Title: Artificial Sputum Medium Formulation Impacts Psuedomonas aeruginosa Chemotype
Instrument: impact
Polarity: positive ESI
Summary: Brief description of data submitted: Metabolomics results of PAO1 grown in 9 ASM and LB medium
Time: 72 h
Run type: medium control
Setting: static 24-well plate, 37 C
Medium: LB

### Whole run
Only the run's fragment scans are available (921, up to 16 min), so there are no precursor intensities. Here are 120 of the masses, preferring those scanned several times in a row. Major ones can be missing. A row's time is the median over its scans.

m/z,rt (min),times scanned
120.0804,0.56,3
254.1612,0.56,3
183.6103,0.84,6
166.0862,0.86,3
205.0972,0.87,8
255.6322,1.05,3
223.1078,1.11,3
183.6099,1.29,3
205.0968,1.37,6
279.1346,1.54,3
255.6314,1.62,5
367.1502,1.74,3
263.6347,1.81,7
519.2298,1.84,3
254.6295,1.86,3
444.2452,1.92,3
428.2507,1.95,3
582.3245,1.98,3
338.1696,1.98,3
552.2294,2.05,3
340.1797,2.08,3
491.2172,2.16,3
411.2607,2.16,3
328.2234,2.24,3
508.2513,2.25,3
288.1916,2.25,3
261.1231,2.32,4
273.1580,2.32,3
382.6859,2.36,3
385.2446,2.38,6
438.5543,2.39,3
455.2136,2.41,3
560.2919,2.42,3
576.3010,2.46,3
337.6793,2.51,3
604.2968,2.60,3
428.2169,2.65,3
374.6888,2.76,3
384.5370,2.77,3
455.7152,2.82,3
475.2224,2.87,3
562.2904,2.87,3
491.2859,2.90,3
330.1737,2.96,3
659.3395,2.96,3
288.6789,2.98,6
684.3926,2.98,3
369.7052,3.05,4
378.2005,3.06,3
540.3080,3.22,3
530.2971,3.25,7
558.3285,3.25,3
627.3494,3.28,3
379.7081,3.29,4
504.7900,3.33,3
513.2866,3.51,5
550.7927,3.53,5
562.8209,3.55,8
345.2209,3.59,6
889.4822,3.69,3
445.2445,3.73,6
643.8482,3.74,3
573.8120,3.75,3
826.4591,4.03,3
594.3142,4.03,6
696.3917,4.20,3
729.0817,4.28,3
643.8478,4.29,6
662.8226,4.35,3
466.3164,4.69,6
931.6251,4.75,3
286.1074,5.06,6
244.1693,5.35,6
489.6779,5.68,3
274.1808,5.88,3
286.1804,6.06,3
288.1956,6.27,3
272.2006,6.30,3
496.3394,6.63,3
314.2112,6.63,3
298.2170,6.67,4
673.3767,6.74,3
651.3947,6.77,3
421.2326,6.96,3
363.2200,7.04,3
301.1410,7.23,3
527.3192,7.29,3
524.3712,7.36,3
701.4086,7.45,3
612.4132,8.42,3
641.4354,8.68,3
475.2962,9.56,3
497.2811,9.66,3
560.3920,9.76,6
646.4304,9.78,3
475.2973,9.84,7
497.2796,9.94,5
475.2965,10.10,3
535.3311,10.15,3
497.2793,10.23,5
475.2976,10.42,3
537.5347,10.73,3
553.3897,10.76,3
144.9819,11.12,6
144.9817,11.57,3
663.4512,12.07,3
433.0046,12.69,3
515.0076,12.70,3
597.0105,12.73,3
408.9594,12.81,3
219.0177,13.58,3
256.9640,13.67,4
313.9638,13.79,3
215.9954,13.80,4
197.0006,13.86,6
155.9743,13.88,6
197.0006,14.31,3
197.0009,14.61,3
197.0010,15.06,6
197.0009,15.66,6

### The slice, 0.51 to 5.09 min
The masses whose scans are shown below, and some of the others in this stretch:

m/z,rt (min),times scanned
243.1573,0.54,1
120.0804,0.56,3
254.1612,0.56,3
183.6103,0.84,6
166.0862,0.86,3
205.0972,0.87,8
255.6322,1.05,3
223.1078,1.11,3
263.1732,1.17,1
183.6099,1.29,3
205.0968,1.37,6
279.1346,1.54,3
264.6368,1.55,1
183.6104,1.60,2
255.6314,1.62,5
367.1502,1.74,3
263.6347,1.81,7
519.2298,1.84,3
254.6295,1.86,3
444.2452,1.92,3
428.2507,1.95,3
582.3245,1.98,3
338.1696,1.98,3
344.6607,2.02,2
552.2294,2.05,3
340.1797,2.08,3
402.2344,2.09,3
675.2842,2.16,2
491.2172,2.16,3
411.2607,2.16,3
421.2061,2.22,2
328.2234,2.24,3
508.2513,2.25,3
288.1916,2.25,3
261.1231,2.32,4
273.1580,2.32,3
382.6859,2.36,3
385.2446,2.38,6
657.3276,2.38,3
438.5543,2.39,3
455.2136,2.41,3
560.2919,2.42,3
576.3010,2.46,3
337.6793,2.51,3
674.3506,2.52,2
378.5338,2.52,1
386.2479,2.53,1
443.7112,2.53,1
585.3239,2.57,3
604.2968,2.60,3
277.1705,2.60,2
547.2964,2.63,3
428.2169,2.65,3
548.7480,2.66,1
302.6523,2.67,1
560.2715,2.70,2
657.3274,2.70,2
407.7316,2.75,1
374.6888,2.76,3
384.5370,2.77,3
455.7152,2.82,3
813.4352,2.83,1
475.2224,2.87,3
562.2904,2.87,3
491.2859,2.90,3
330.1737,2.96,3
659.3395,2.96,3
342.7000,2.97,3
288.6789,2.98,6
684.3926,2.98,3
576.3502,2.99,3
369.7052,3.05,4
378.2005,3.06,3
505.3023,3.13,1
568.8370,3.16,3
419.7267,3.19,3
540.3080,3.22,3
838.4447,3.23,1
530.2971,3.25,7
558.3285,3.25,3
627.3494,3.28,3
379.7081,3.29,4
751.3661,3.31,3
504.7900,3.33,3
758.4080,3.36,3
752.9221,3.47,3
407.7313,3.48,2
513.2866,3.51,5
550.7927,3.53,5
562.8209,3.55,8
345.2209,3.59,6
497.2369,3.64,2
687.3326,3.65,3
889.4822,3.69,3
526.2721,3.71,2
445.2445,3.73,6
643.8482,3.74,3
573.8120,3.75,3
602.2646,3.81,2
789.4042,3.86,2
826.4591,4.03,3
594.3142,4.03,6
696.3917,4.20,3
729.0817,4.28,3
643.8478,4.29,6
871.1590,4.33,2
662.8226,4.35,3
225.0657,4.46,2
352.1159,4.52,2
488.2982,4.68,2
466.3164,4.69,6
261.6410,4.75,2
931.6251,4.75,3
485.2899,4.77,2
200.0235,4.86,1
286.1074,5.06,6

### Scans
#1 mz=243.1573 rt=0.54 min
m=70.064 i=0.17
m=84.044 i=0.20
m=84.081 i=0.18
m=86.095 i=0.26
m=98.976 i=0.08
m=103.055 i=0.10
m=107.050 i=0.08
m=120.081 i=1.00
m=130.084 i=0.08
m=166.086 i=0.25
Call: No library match. No confident formula. Small ions: 120.081 C8H10N+, 84.081 C5H10N+. Possible markers: 120.081 (phenylalanine immonium), 84.081 (lysine or pipecolate immonium).

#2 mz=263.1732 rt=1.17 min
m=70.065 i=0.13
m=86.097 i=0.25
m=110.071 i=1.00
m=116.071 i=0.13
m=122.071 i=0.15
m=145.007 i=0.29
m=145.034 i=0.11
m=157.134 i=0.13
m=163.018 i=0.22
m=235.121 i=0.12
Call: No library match. No confident formula. Small ions: 116.071 C5H10NO2+, 70.065 C4H8N+.

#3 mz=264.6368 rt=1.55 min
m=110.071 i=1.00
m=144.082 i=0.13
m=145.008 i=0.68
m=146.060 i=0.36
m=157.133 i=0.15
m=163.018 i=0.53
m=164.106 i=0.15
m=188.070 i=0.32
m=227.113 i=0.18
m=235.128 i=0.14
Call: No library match. No confident formula.

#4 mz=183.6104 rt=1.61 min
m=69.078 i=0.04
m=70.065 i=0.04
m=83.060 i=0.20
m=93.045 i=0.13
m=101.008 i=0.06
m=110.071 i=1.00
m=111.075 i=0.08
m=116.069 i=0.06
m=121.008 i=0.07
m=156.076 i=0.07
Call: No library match. No confident formula.

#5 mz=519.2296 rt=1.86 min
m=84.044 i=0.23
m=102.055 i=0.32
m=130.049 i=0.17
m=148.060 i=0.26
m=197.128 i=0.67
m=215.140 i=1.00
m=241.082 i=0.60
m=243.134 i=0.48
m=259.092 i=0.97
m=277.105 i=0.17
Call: Ion C21H35N4O11+, likely [M+H]+ of C21H34N4O11; structure open. This scan alone may not settle the call. Confidence 0.81.
Peak assignments:
- 84.044 C4H6NO+
- 102.055 C4H8NO2+
- 130.049 C5H8NO3+
- 148.060 C5H10NO4+
- 197.128 C10H17N2O2+
- 241.082 C10H13N2O5+
- 243.134 C11H19N2O4+
- 259.092 C10H15N2O6+
- 277.105 C13H15N3O4+•
Possible structures for C21H34N4O11 [M+H]+ (probability):
- CC(C)CC(NC(=O)C(N)CCC(=O)O)C(=O)NC(CCC(=O)O)C(=O)NC(CCC(=O)O)C(=O)O (in silico), p=11%
- none of these, p=89%

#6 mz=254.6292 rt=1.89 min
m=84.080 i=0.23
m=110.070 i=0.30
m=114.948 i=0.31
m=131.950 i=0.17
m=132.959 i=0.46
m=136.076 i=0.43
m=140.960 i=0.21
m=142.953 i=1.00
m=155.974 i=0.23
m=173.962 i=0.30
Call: Likely inorganic or metal-containing ion. This scan alone may not settle the call. Confidence 0.78.

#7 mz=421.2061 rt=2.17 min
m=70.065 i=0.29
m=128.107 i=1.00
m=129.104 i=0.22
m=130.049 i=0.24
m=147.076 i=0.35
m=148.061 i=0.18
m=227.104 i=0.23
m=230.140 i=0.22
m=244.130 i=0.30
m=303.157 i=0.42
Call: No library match. No confident formula. Small ions: 147.076 C5H11N2O3+, 130.049 C5H8NO3+, 128.107 C7H14NO+, 70.065 C4H8N+. Possible markers: 70.065 (proline immonium).

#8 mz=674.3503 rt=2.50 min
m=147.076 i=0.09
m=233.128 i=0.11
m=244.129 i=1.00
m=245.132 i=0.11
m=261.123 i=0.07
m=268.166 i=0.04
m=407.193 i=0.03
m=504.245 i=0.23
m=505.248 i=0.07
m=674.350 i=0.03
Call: Tentatively CC(N)C(=O)NC(C(=O)N1CCCC1C(=O)NC(Cc1ccc(O)cc1)C(=O)N1CCCC1C(=O)NC(CCC(N)=O)C(=O)O)C(C)C or a related isomer (C32H47N7O9, [M+H]+). Confidence 0.51.
Peak assignments:
- 147.076 C5H11N2O3+
- 233.128 C13H17N2O2+
- 244.129 C10H18N3O4+
- 261.123 C14H17N2O3+
- 268.166 C13H22N3O3+
- 504.245 C24H34N5O7+
- 674.350 C32H48N7O9+ (precursor)

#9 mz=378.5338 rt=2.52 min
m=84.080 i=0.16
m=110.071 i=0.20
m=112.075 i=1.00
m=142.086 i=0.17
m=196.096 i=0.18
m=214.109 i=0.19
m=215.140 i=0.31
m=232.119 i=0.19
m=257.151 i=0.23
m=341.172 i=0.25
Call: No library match. No confident formula. Small ions: 112.075 C6H10NO+, 110.071 C5H8N3+, 84.080 C5H10N+. Possible markers: 110.071 (histidine immonium), 84.080 (lysine or pipecolate immonium).

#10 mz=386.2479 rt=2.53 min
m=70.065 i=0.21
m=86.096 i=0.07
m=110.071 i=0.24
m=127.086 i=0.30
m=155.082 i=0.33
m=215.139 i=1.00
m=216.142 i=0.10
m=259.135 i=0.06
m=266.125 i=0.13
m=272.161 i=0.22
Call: Ion C18H33N4O5+, likely [M+H]+ of C18H32N4O5; structure open. What was isolated is the M+1 isotope of that ion. Confidence 0.91.

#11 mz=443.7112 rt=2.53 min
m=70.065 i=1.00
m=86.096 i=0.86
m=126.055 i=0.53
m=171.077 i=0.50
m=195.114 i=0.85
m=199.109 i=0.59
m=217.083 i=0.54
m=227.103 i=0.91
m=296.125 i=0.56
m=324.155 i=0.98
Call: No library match. No confident formula. Small ions: 126.055 C6H8NO2+, 86.096 C5H12N+, 70.065 C4H8N+. Possible markers: 86.096 (leucine or isoleucine immonium), 70.065 (proline immonium).

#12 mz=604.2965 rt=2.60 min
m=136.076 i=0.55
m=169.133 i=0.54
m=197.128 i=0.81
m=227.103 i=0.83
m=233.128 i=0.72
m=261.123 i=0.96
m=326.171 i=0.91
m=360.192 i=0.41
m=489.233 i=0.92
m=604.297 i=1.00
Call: Likely beta-casochemotide-1, CC(C)C(NC(=O)C1CCCN1C(=O)C(N)Cc1ccc(O)cc1)C(=O)NC(CCC(=O)O)C(=O)N1CCCC1C(=O)O or a close isomer (C29H41N5O9, [M+H]+). Confidence 0.74.
Peak assignments:
- 136.076 C8H10NO+
- 169.133 C9H17N2O+
- 197.128 C10H17N2O2+
- 227.103 C10H15N2O4+
- 233.128 C13H17N2O2+
- 261.123 C14H17N2O3+
- 326.171 C15H24N3O5+
- 360.192 C19H26N3O4+
- 489.233 C24H33N4O7+
- 604.297 C29H42N5O9+ (precursor)

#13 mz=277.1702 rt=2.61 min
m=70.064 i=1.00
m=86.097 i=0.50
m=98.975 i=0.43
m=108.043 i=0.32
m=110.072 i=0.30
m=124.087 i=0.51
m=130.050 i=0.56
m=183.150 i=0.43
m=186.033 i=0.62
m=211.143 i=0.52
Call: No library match. No confident formula. Small ions: 86.097 C5H12N+. Possible markers: 86.097 (leucine or isoleucine immonium).

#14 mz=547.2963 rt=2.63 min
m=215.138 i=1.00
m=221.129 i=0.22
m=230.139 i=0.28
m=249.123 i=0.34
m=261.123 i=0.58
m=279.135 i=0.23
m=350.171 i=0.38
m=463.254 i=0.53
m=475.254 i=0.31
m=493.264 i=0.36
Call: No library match. No confident formula. Losses from the precursor: 3 H2O to 493.264.

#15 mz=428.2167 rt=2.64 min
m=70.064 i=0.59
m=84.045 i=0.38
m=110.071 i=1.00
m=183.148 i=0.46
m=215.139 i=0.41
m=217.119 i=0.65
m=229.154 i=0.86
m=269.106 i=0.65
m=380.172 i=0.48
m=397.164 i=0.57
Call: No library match. No confident formula. Small ions: 110.071 C5H8N3+, 84.045 C4H6NO+. Possible markers: 110.071 (histidine immonium), 84.045 (glutamate or glutamine fragment).

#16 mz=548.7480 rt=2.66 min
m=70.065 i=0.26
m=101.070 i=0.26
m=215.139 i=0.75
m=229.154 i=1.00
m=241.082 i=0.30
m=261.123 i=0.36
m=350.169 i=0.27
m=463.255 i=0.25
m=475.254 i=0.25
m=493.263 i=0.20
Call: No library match. No confident formula. Small ions: 101.070 C4H9N2O+, 70.065 C4H8N+. Possible markers: 70.065 (proline immonium).

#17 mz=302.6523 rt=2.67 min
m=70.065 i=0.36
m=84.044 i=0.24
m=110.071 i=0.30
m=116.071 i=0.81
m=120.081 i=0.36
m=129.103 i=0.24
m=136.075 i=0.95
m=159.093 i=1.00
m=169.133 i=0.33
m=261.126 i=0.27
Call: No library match. No confident formula. Small ions: 84.044 C4H6NO+, 70.065 C4H8N+. Possible markers: 84.044 (glutamate or glutamine fragment), 70.065 (proline immonium).

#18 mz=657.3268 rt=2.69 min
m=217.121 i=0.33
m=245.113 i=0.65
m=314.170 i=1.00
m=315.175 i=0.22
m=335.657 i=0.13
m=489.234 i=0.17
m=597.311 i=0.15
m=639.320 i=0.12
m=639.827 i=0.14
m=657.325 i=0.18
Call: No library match. No confident formula.

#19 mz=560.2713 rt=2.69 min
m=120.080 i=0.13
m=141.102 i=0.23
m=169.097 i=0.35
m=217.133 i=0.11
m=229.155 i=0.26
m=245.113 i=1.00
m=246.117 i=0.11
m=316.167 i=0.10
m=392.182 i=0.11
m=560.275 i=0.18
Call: Likely CC(N)C(=O)N1CCCC1C(=O)NC(Cc1ccccc1)C(=O)N1CCCC1C(=O)NC(CCC(=O)O)C(=O)O or a close isomer (C27H37N5O8, [M+H]+). Confidence 0.75. Likely class: Polypeptides.
Peak assignments:
- 120.080 C8H10N+
- 141.102 C7H13N2O+
- 169.097 C8H13N2O2+
- 217.133 C13H17N2O+
- 229.155 C11H21N2O3+
- 245.113 C10H17N2O5+
- 392.182 C19H26N3O6+
- 560.275 C27H38N5O8+ (precursor)

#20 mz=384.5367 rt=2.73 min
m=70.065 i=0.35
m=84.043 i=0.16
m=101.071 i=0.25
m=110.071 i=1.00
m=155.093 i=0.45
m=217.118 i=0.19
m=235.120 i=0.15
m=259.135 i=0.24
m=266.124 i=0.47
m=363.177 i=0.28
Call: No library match. No confident formula. Small ions: 110.071 C5H8N3+, 101.071 C4H9N2O+, 70.065 C4H8N+. Possible markers: 110.071 (histidine immonium), 70.065 (proline immonium).

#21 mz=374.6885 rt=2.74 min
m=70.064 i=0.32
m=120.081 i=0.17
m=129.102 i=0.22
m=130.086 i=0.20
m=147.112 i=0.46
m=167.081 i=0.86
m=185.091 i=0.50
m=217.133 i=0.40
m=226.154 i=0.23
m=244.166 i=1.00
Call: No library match. No confident formula. Small ions: 147.112 C6H15N2O2+, 129.102 C6H13N2O+, 120.081 C8H10N+. Possible markers: 120.081 (phenylalanine immonium).

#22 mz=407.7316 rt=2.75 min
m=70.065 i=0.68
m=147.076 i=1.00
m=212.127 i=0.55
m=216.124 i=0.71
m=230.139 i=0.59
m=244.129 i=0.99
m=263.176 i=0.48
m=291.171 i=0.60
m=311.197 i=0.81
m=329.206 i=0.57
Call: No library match. No confident formula. Small ions: 147.076 C5H11N2O3+, 70.065 C4H8N+. Possible markers: 70.065 (proline immonium).

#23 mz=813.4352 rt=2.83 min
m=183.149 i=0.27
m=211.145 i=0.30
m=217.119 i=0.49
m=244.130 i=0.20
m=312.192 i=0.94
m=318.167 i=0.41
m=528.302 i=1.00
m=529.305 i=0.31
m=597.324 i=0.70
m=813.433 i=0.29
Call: Ion C36H61N8O13+, likely [M+H]+ of C36H60N8O13; structure open. Confidence 0.81.
Peak assignments:
- 183.149 C10H19N2O+
- 217.119 C10H13N6+
- 813.433 C36H61N8O13+ (precursor)

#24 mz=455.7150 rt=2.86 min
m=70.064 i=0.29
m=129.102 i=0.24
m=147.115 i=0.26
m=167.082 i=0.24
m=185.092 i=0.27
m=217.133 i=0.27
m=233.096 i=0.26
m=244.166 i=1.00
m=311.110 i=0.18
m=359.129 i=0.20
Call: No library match. No confident formula.

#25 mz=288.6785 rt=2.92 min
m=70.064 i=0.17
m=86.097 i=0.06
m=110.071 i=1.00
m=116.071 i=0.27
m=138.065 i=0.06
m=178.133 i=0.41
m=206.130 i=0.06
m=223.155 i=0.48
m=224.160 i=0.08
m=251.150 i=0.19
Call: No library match. No confident formula. Small ions: 70.064 C4H8N+. Possible markers: 70.064 (proline immonium).

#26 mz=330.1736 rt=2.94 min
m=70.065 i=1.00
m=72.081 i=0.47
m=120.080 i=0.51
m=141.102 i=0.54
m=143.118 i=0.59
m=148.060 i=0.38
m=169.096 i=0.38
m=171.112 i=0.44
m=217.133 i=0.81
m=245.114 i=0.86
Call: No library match. No confident formula. Small ions: 148.060 C5H10NO4+, 143.118 C7H15N2O+, 120.080 C8H10N+, 72.081 C4H10N+, 70.065 C4H8N+. Possible markers: 120.080 (phenylalanine immonium), 70.065 (proline immonium).

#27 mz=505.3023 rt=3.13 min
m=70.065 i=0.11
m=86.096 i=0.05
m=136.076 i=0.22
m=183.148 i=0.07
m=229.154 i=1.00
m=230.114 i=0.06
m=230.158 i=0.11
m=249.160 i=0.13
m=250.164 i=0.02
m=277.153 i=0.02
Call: Tentatively CCC(C)C(NC(=O)C1CCCN1C(=O)C(NC(=O)C(N)Cc1ccc(O)cc1)C(C)CC)C(=O)O or a related isomer (C26H40N4O6, [M+H]+). Confidence 0.53.
Peak assignments:
- 70.065 C4H8N+
- 86.096 C5H12N+
- 136.076 C8H10NO+
- 229.154 C11H21N2O3+
- 230.114 C9H16N3O4+
- 249.160 C14H21N2O2+

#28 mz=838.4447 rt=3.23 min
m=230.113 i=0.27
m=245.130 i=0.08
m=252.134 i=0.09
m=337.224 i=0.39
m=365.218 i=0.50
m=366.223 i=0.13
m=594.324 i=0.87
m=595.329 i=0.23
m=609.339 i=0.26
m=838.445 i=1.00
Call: Tentatively CCC(C)C(NC(=O)C1CCCN1C(=O)CNC(=O)C1CCCN1C(=O)C(Cc1ccccc1)NC(=O)C1CCCN1)C(=O)N1CCCC1C(=O)NC(CC(N)=O)C(=O)O or a related isomer (C41H59N9O10, [M+H]+). Confidence 0.52.
Peak assignments:
- 230.113 C9H16N3O4+
- 252.134 C12H18N3O3+
- 337.224 C17H29N4O3+
- 838.445 C41H60N9O10+ (precursor)

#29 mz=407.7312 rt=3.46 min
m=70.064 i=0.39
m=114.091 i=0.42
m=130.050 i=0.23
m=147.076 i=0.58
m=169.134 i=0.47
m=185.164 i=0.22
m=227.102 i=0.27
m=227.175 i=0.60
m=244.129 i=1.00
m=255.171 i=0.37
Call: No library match. No confident formula. Small ions: 169.134 C9H17N2O+, 147.076 C5H11N2O3+, 130.050 C5H8NO3+.

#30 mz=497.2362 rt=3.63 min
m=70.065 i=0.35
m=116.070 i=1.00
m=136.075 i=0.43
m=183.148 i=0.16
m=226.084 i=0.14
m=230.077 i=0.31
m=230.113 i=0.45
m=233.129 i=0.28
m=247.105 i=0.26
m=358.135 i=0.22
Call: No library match. No confident formula. Small ions: 116.070 C5H10NO2+, 70.065 C4H8N+. Possible markers: 70.065 (proline immonium).

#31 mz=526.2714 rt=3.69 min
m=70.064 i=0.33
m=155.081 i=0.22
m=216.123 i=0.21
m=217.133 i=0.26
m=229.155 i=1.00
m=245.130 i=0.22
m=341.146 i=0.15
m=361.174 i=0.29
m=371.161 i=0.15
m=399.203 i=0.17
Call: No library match. No confident formula.

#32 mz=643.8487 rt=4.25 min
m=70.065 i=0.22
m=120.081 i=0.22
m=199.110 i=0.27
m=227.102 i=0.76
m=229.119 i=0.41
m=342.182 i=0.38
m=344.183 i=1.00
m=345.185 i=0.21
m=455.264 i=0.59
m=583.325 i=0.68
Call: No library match. No confident formula. Small ions: 120.081 C8H10N+, 70.065 C4H8N+. Possible markers: 120.081 (phenylalanine immonium), 70.065 (proline immonium).

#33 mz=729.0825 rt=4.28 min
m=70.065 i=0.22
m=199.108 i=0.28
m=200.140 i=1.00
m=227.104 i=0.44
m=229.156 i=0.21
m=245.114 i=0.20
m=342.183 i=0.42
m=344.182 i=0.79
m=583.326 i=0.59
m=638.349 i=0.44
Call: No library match. No confident formula. Small ions: 70.065 C4H8N+. Possible markers: 70.065 (proline immonium).

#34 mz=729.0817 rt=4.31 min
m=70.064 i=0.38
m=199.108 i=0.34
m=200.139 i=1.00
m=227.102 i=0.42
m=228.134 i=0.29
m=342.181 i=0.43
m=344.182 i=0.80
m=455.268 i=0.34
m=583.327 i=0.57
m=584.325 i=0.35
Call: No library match. No confident formula.

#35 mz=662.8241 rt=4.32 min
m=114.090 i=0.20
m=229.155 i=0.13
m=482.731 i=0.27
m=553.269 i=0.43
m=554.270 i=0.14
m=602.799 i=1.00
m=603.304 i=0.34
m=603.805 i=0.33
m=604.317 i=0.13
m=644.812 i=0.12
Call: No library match. No confident formula. Losses from the precursor: H2O to 644.812.

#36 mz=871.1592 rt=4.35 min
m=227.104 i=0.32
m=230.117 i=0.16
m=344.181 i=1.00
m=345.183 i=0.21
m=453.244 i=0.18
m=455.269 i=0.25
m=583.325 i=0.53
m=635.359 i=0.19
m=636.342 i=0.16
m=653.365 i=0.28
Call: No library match. No confident formula.

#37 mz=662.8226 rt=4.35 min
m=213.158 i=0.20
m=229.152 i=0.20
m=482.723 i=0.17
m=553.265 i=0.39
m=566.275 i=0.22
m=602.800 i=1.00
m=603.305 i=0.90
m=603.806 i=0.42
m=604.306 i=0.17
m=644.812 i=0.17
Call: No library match. No confident formula. Losses from the precursor: H2O to 644.812, C2H4O2 to 602.800.

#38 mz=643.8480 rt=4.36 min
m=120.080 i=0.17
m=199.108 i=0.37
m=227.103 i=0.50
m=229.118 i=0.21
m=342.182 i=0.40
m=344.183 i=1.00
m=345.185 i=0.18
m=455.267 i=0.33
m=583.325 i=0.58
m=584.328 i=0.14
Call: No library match. No confident formula.

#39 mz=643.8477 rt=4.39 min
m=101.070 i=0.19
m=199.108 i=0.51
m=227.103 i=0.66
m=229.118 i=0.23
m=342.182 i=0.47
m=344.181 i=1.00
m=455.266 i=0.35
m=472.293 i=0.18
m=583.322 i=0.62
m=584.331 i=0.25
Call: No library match. No confident formula. Small ions: 101.070 C4H9N2O+.

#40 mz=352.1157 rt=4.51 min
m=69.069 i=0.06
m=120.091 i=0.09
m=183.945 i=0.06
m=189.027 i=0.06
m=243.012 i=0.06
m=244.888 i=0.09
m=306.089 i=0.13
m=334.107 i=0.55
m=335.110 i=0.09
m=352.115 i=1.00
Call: Tentative composition C18H19NNaO5+. This scan alone may not settle the call.

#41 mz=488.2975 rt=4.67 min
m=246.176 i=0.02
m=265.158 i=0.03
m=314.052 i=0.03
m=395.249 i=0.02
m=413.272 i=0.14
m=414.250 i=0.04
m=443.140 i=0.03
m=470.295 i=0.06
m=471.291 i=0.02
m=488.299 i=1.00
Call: The ion is C26H43NNaO6+.

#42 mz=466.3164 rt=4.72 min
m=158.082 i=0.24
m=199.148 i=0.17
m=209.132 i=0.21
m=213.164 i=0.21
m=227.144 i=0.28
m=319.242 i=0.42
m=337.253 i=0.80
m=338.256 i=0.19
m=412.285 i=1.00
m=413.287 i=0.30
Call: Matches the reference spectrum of glycocholic acid. Formula C26H43NO6, ion [M+H]+, structure CC(CCC(O)=NCC(=O)O)C1CCC2C3C(O)CC4CC(O)CCC4(C)C3CC(O)C12C.
Peak assignments:
- 158.082 C7H12NO3+ (*C(C)CCC(O)=NCC(=O)O)
- 199.148 C15H19+
- 209.132 C16H17+
- 213.164 C16H21+
- 227.144 C16H19O+
- 319.242 C24H31+
- 337.253 C24H33O+
- 412.285 C26H38NO3+

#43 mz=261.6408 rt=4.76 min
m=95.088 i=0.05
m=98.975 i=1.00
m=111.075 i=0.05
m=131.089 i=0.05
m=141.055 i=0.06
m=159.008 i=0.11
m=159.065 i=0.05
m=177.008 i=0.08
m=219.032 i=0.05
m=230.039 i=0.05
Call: Likely inorganic or metal-containing ion. This scan alone may not settle the call. Confidence 0.78.

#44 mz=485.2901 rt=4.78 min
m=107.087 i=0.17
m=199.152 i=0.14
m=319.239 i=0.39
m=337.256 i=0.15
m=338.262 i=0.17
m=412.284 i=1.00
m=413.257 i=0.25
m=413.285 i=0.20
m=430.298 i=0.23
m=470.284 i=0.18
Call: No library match. No confident formula.

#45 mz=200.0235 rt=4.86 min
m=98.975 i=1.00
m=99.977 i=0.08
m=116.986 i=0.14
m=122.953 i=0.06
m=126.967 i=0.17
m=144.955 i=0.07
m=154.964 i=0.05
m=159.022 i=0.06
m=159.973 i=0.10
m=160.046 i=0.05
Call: Likely inorganic or metal-containing ion. Confidence 0.80.

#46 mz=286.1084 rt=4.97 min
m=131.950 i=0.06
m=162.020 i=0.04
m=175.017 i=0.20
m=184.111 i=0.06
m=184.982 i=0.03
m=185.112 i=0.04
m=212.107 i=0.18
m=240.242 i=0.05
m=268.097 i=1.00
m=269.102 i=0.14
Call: Ion C16H16NO4+, likely [M+H]+ of C16H15NO4; structure open. This scan alone may not settle the call. Confidence 0.74.
Peak assignments:
- 184.111 C13H14N+
- 212.107 C14H14NO+
- 268.097 C16H14NO3+
Possible structures for C16H15NO4 [M+H]+ (probability):
- Coumarin 343, O=C(O)c1cc2cc3c4c(c2oc1=O)CCCN4CCC3, p=33%
- none of these, p=67%

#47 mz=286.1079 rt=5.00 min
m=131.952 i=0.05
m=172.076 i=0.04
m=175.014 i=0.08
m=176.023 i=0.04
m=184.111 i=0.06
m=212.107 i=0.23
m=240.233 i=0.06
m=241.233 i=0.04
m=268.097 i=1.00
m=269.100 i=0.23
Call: Ion C16H16NO4+, likely [M+H]+ of C16H15NO4; structure open. This scan alone may not settle the call. Confidence 0.78.
Peak assignments:
- 184.111 C13H14N+
- 212.107 C14H14NO+
- 268.097 C16H14NO3+
Possible structures for C16H15NO4 [M+H]+ (probability):
- Coumarin 343, O=C(O)c1cc2cc3c4c(c2oc1=O)CCCN4CCC3, p=33%
- none of these, p=67%

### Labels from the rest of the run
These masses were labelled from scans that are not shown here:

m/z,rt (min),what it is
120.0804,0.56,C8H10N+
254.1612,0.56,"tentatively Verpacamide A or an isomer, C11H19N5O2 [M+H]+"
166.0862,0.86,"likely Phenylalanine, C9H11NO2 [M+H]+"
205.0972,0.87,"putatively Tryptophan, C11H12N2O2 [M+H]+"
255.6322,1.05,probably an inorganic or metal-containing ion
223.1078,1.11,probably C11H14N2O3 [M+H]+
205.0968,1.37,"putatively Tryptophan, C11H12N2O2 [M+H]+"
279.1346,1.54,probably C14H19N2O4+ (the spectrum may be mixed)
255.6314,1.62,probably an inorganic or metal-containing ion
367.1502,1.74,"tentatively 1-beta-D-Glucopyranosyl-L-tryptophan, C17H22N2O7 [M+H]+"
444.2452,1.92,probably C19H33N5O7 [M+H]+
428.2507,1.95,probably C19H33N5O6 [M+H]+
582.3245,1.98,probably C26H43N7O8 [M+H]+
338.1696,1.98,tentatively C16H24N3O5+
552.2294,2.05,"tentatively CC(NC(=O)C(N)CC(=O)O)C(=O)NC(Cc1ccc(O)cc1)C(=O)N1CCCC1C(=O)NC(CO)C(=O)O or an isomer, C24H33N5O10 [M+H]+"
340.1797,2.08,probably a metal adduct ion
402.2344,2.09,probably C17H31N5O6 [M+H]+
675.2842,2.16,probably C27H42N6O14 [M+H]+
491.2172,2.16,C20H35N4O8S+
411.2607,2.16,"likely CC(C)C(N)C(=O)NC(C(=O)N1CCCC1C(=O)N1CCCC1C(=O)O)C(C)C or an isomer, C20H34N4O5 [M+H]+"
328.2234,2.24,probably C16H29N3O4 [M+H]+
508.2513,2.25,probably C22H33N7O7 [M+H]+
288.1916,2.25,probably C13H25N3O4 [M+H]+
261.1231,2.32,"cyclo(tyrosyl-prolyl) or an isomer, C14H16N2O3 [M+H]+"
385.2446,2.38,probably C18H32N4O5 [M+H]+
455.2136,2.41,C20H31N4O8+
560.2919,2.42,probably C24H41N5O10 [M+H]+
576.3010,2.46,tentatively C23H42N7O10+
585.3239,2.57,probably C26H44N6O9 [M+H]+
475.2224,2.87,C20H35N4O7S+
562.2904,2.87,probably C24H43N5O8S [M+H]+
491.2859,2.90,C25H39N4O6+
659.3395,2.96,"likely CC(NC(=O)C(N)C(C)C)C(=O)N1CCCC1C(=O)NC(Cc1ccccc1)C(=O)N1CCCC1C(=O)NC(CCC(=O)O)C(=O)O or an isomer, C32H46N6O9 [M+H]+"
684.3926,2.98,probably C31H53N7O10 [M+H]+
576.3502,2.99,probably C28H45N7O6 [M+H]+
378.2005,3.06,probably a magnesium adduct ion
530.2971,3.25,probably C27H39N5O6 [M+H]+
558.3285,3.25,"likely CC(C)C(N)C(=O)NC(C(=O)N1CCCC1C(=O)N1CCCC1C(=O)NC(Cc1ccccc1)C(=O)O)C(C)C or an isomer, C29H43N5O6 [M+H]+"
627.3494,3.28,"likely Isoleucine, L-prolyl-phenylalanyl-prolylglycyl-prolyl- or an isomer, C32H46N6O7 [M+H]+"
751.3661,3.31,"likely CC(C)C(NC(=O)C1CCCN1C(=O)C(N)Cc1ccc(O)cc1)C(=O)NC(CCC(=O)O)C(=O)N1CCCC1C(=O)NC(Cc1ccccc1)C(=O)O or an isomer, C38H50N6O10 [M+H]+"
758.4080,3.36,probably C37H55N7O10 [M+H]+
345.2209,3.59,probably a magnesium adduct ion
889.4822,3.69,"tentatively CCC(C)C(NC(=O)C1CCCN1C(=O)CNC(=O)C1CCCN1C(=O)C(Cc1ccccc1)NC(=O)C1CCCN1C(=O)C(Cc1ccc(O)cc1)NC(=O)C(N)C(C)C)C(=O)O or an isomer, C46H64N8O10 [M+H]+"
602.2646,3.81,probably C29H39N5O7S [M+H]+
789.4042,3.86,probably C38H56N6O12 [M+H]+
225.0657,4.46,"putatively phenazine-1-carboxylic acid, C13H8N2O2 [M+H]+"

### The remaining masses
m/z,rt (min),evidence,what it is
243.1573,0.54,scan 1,no label
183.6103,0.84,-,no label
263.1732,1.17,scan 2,no label
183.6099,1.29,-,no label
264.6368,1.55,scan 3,no label
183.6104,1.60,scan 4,no label
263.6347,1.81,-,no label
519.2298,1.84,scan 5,probably C21H34N4O11 [M+H]+
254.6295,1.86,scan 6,probably an inorganic or metal-containing ion
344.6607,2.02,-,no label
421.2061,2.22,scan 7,no label
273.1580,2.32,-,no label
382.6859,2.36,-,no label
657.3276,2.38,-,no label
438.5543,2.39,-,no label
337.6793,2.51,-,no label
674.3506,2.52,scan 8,"tentatively CC(N)C(=O)NC(C(=O)N1CCCC1C(=O)NC(Cc1ccc(O)cc1)C(=O)N1CCCC1C(=O)NC(CCC(N)=O)C(=O)O)C(C)C or an isomer, C32H47N7O9 [M+H]+"
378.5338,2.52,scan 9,no label
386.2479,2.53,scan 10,perhaps an isotope peak of C18H33N4O5+
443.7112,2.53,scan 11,no label
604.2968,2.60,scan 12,"likely beta-casochemotide-1 or an isomer, C29H41N5O9 [M+H]+"
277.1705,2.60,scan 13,no label
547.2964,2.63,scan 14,no label
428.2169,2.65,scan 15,no label
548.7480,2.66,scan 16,no label
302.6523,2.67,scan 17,no label
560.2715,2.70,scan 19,"likely CC(N)C(=O)N1CCCC1C(=O)NC(Cc1ccccc1)C(=O)N1CCCC1C(=O)NC(CCC(=O)O)C(=O)O or an isomer, C27H37N5O8 [M+H]+"
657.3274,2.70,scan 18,no label
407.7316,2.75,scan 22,no label
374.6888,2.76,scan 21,no label
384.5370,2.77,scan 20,no label
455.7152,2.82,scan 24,no label
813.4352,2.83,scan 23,probably C36H60N8O13 [M+H]+
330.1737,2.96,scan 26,no label
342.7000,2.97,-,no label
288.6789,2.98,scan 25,no label
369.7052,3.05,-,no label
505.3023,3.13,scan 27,"tentatively CCC(C)C(NC(=O)C1CCCN1C(=O)C(NC(=O)C(N)Cc1ccc(O)cc1)C(C)CC)C(=O)O or an isomer, C26H40N4O6 [M+H]+"
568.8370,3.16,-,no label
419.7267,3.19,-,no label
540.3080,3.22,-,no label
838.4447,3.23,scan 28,"tentatively CCC(C)C(NC(=O)C1CCCN1C(=O)CNC(=O)C1CCCN1C(=O)C(Cc1ccccc1)NC(=O)C1CCCN1)C(=O)N1CCCC1C(=O)NC(CC(N)=O)C(=O)O or an isomer, C41H59N9O10 [M+H]+"
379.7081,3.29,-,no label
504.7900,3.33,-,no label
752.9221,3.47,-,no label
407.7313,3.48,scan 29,no label
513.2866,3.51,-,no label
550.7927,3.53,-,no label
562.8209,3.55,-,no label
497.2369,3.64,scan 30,no label
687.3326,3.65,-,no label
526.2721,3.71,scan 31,no label
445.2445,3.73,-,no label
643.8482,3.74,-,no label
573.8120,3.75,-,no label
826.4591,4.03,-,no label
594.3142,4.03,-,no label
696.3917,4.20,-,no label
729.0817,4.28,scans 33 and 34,no label
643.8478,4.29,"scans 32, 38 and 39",no label
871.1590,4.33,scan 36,no label
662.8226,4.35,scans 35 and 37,no label
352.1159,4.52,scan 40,tentatively C18H19NNaO5+
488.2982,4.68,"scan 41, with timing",probably [M+Na]+ of the molecule that gives 466.3164 (putatively glycocholic acid)
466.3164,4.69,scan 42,"putatively glycocholic acid, C26H43NO6 [M+H]+"
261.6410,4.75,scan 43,probably an inorganic or metal-containing ion
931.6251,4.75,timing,probably [2M+H]+ of the molecule that gives 466.3164 (putatively glycocholic acid)
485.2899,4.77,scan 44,no label
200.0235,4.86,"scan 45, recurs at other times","probably an inorganic or metal-containing ion (perhaps background, or a peak's tail)"
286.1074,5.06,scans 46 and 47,probably C16H15NO4 [M+H]+

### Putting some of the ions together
- At 4.69 min, 3 masses probably come from one molecule, putatively glycocholic acid (C26H43NO6): 466.3164 [M+H]+, 488.2982 [M+Na]+ and 931.6251 [2M+H]+.